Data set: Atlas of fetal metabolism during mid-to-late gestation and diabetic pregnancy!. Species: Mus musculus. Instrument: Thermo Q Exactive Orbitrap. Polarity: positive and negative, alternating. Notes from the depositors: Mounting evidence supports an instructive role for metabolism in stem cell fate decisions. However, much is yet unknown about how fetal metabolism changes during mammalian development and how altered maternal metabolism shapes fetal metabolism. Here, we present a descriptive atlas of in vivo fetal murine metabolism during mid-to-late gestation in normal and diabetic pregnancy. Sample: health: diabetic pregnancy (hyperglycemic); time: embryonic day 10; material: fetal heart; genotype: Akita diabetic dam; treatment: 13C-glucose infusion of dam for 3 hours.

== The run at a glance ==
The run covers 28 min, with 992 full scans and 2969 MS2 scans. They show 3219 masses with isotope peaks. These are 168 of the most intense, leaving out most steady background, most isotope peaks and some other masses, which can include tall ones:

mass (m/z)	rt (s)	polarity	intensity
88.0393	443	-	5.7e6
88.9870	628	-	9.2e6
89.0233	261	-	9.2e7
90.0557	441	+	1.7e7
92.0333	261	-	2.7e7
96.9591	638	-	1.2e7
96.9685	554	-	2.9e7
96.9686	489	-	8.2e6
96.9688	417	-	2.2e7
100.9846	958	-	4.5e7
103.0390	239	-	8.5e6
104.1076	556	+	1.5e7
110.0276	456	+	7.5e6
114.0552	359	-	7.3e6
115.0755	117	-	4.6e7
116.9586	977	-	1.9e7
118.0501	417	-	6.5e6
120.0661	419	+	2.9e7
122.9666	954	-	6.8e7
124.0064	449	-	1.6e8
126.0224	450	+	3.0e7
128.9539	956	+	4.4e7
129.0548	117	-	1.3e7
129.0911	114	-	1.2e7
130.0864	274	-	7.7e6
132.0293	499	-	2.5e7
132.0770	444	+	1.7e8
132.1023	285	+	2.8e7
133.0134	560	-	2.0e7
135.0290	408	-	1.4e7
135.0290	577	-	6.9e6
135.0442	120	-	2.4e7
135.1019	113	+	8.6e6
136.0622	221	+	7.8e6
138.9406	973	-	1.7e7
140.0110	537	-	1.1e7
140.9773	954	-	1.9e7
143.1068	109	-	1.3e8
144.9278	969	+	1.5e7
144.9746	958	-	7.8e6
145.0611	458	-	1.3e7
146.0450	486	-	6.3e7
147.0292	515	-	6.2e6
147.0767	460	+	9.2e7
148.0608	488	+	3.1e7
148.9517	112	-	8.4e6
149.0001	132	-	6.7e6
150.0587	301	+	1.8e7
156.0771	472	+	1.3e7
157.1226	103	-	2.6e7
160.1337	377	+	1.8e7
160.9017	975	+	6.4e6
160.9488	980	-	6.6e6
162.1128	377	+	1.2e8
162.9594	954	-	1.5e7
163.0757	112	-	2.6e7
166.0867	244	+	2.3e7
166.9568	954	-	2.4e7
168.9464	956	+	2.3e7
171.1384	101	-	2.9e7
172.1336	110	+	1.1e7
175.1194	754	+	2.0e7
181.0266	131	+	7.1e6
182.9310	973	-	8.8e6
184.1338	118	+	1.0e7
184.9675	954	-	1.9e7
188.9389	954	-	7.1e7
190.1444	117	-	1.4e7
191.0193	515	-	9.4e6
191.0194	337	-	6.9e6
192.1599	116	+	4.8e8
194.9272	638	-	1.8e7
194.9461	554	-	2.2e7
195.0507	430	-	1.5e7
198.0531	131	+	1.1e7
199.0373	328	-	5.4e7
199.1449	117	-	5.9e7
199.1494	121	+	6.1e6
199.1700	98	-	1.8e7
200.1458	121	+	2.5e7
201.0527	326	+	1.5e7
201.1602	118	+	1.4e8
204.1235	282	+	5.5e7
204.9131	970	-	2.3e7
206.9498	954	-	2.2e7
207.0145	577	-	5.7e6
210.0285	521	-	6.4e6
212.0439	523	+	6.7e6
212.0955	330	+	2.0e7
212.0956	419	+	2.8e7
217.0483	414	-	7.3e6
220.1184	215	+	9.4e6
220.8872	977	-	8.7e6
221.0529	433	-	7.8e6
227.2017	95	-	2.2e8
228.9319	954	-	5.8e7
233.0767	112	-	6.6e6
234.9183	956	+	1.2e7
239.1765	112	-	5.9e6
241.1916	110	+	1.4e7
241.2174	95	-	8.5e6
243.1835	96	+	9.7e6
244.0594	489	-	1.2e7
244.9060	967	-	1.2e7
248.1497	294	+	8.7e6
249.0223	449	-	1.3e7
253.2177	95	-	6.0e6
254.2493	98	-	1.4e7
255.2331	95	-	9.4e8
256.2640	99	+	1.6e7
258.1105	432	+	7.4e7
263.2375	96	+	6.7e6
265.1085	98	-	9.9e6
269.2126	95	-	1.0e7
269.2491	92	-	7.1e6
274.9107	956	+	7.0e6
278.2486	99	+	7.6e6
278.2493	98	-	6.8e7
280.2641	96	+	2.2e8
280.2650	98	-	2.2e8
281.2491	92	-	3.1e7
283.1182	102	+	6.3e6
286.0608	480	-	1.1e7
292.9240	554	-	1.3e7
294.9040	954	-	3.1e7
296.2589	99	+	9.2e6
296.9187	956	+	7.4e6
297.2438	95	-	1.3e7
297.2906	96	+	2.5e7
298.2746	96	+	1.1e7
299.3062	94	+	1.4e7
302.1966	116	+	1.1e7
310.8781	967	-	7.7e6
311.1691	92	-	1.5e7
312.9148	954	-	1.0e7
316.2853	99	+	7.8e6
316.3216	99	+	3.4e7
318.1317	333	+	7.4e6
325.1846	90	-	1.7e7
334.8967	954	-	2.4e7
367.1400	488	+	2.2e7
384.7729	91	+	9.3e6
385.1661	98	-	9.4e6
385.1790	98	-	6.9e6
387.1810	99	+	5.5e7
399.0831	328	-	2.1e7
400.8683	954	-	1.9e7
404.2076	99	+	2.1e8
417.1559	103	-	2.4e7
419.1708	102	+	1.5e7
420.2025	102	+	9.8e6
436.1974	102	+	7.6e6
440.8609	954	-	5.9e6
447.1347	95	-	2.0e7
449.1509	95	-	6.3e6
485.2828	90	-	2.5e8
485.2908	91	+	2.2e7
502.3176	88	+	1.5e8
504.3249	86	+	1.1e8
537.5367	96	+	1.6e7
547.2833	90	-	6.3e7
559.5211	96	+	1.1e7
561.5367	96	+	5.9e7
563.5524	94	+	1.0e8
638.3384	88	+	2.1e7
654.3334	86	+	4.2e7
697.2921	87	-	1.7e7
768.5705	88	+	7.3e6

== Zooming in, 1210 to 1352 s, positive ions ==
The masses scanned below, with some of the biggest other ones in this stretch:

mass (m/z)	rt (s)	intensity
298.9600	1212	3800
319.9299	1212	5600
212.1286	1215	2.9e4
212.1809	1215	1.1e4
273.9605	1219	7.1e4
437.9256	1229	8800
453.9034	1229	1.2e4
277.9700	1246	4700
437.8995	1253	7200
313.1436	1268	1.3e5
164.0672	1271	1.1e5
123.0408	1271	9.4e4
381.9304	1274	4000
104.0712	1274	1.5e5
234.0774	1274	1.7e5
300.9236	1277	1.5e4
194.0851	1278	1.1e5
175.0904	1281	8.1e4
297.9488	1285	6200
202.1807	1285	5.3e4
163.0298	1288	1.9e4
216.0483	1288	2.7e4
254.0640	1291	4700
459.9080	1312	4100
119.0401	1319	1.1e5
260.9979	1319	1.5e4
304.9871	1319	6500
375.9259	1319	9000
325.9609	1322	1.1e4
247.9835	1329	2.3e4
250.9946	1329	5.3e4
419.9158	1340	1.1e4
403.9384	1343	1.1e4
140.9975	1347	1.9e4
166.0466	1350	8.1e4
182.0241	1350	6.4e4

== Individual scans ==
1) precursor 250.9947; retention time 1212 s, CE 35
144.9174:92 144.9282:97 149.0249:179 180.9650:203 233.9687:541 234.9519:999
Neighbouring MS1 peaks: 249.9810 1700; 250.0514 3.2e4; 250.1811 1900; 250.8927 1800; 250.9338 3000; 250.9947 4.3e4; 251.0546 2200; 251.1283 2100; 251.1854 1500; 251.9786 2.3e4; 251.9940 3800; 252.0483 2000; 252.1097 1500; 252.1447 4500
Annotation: Likely inorganic or metal-containing ion. Estimated probability 0.80.

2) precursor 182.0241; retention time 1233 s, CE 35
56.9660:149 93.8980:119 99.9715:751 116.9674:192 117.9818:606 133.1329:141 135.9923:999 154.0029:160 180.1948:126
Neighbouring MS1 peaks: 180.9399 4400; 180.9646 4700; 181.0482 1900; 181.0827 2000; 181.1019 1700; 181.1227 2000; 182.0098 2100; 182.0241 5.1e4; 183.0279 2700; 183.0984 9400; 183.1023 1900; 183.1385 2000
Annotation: Likely inorganic or metal-containing ion. Estimated probability 0.80.

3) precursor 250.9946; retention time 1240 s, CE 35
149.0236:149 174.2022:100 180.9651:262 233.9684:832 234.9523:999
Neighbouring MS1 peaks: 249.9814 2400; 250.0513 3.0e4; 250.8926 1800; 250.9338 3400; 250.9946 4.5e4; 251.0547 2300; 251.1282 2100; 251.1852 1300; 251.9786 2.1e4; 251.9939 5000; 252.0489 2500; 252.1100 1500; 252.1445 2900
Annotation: Likely inorganic or metal-containing ion. Estimated probability 0.80.

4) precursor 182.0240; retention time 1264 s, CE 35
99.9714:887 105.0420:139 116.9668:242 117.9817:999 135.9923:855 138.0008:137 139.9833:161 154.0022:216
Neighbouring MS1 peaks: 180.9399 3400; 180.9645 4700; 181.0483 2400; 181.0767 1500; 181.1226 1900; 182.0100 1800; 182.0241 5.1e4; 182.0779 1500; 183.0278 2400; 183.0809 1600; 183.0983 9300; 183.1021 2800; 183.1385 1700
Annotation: Likely inorganic or metal-containing ion. Estimated probability 0.80.

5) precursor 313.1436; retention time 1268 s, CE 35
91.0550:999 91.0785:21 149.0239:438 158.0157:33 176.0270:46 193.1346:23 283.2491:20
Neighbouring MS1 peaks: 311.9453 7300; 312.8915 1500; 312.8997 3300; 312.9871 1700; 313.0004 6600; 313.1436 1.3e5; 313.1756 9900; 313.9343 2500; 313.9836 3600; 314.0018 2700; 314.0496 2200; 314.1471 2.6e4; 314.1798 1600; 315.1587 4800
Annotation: Likely Benzyl butyl phthalate, CCCCOC(=O)c1ccccc1C(=O)OCc1ccccc1 or a close isomer (C19H20O4, [M+H]+). Estimated probability 0.86.
Peaks:
- 149.0239 = C8H5O3+
- 91.0550 = C7H7+

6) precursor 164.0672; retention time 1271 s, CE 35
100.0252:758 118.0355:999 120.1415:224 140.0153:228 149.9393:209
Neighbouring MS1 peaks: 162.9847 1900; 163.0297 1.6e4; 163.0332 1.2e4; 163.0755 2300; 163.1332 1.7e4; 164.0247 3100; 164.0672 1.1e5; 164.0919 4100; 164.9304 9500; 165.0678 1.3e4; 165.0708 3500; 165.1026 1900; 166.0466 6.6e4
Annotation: Probably not a sample metabolite as such: magnesium adduct ion, MgC6H10N3O+. A better scan would help confirm this. Estimated probability 0.86.

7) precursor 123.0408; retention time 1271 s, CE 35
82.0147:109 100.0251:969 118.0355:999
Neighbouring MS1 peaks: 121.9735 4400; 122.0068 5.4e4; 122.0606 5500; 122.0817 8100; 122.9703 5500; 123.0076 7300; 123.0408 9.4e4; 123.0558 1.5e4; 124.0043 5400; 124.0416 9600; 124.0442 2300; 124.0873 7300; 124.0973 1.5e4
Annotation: Probably not a sample metabolite as such: magnesium adduct ion, MgC4H7N2O+. Estimated probability 0.90.

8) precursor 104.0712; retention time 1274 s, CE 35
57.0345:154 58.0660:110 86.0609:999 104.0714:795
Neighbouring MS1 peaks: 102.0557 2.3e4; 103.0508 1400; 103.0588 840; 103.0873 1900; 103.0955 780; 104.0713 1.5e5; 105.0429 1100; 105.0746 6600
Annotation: [M+H]+ of C4H9NO2; best candidate, uncertain: 3-aminoisobutanoic acid, CC(CN)C(=O)O. Estimated probability 0.62.
Chance of each structure for C4H9NO2 [M+H]+:
- 3-aminoisobutanoic acid, CC(CN)C(=O)O: 0.62
- none of these: 0.38
Peaks:
- 104.0714 = C4H10NO2+ precursor
- 86.0609 = C4H8NO+ (H2O lost)
- 58.0660 = C3H8N+ (CH2O2 lost)
- 57.0345 = C3H5O+ (CH5NO lost)

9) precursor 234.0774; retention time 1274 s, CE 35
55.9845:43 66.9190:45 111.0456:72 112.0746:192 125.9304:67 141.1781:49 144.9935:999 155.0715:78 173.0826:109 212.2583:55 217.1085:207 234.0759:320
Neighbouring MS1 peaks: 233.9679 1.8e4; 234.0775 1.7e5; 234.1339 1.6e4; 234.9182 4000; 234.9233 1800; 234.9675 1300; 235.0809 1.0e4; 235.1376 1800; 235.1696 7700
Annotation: [M+Na]+ of C7H17NO4S; best candidate, uncertain: C[N+](C)(CCO)CCCS(=O)(=O)[O-]. Estimated probability 0.58.
Chance of each structure for C7H17NO4S [M+Na]+:
- C[N+](C)(CCO)CCCS(=O)(=O)[O-]: 0.58
- none of these: 0.42
Peaks:
- 234.0759 = C7H17NNaO4S+ precursor
- 144.9935 = C3H6NaO3S+ (C4H11NO lost)
- 112.0746 = C4H11NNaO+
- 111.0456 = C6H7O2+

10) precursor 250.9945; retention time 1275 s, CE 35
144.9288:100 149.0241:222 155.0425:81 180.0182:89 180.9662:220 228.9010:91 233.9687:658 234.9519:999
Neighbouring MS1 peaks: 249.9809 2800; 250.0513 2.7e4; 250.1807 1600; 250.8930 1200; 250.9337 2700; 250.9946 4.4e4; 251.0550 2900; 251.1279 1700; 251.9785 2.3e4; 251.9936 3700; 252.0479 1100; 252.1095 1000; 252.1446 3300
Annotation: Likely inorganic or metal-containing ion. Estimated probability 0.80.

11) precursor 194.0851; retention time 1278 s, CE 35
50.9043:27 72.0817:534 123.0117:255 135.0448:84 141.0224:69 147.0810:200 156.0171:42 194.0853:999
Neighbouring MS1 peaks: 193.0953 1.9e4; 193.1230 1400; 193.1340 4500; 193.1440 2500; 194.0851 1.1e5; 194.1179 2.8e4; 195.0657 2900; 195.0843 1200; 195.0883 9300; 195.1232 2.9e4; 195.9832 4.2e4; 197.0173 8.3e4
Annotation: Tentative composition C7H16NO3S+. Estimated probability 0.77.
Peaks:
- 194.0853 = C7H16NO3S+ precursor
- 123.0117 = C3H7O3S+ (C4H9N lost)
- 72.0817 = C4H10N+

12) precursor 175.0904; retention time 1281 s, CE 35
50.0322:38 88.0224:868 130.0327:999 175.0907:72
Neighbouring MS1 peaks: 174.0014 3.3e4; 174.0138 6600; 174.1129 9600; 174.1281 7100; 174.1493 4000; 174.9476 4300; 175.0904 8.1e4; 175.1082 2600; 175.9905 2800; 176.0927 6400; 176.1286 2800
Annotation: Ion C7H15N2OS+, likely [M+H]+ of C7H14N2OS; structure open. Estimated probability 0.72.
Peaks:
- 175.0907 = C7H15N2OS+ precursor
- 130.0327 = C5H8NOS+ (C2H7N lost)
- 88.0224 = C3H6NS+ (C4H9NO lost)

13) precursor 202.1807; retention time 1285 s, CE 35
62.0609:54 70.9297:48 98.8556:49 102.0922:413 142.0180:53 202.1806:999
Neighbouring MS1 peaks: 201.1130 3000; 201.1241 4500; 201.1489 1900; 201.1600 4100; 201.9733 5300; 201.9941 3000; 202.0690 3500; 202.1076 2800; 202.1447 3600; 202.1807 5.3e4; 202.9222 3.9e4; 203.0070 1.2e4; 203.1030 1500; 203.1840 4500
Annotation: [M+H]+ of C11H23NO2, probably 4-Hydroxy-1-(2-hydroxyethyl)-2,2,6,6-tetramethylpiperidine, CC1(C)CC(O)CC(C)(C)N1CCO. Estimated probability 0.77. The spectrum may be mixed.
Chance of each structure for C11H23NO2 [M+H]+:
- 4-Hydroxy-1-(2-hydroxyethyl)-2,2,6,6-tetramethylpiperidine, CC1(C)CC(O)CC(C)(C)N1CCO: 0.77
- 1-(methoxymethyl)-2,2,6,6-tetramethylpiperidin-4-ol, COCN1C(C)(C)CC(O)CC1(C)C: 0.03
- none of these: 0.20
Peaks:
- 202.1806 = C11H24NO2+ precursor
- 102.0922 = C5H12NO+
- 62.0609 = C2H8NO+

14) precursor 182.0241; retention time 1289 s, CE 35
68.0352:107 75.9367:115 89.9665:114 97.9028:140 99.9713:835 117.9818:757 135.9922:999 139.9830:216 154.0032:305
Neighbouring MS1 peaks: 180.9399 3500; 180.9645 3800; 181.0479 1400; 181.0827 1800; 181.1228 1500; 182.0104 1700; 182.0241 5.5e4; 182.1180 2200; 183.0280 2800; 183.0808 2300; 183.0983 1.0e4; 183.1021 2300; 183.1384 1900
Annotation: Likely inorganic or metal-containing ion. Estimated probability 0.80.

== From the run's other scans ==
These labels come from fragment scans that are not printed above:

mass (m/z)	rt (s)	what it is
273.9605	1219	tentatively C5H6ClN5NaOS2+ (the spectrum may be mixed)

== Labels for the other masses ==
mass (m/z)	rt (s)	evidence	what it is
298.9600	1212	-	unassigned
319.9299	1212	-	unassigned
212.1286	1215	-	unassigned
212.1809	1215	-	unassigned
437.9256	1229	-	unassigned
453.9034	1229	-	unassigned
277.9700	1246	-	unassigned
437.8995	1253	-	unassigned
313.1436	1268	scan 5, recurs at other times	likely Benzyl butyl phthalate or an isomer, C19H20O4 [M+H]+, usually a lab contaminant (perhaps background, or a peak's tail)
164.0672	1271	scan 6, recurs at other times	probably a magnesium adduct ion (perhaps background, or a peak's tail)
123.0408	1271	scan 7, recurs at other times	probably a magnesium adduct ion (perhaps background, or a peak's tail)
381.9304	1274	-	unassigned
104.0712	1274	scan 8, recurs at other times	tentatively 3-aminoisobutanoic acid, C4H9NO2 [M+H]+ (perhaps background, or a peak's tail)
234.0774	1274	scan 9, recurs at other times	tentatively C[N+](C)(CCO)CCCS(=O)(=O)[O-], C7H17NO4S [M+Na]+, usually a lab contaminant (perhaps background, or a peak's tail)
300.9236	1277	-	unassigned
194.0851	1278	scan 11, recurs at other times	tentatively C7H16NO3S+ (perhaps background, or a peak's tail)
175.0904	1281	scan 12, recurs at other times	probably C7H14N2OS [M+H]+ (perhaps background, or a peak's tail)
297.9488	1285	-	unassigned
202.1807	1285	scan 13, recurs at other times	likely 4-Hydroxy-1-(2-hydroxyethyl)-2,2,6,6-tetramethylpiperidine, C11H23NO2 [M+H]+ (the spectrum may be mixed), usually a lab contaminant (perhaps background, or a peak's tail)
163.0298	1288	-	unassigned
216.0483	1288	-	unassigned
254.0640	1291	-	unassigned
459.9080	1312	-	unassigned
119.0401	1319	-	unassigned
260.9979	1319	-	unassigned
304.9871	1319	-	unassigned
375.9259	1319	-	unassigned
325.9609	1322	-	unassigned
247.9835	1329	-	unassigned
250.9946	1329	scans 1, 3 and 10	probably an inorganic or metal-containing ion
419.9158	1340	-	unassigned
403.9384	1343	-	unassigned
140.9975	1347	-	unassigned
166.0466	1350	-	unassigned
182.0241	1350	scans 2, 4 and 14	probably an inorganic or metal-containing ion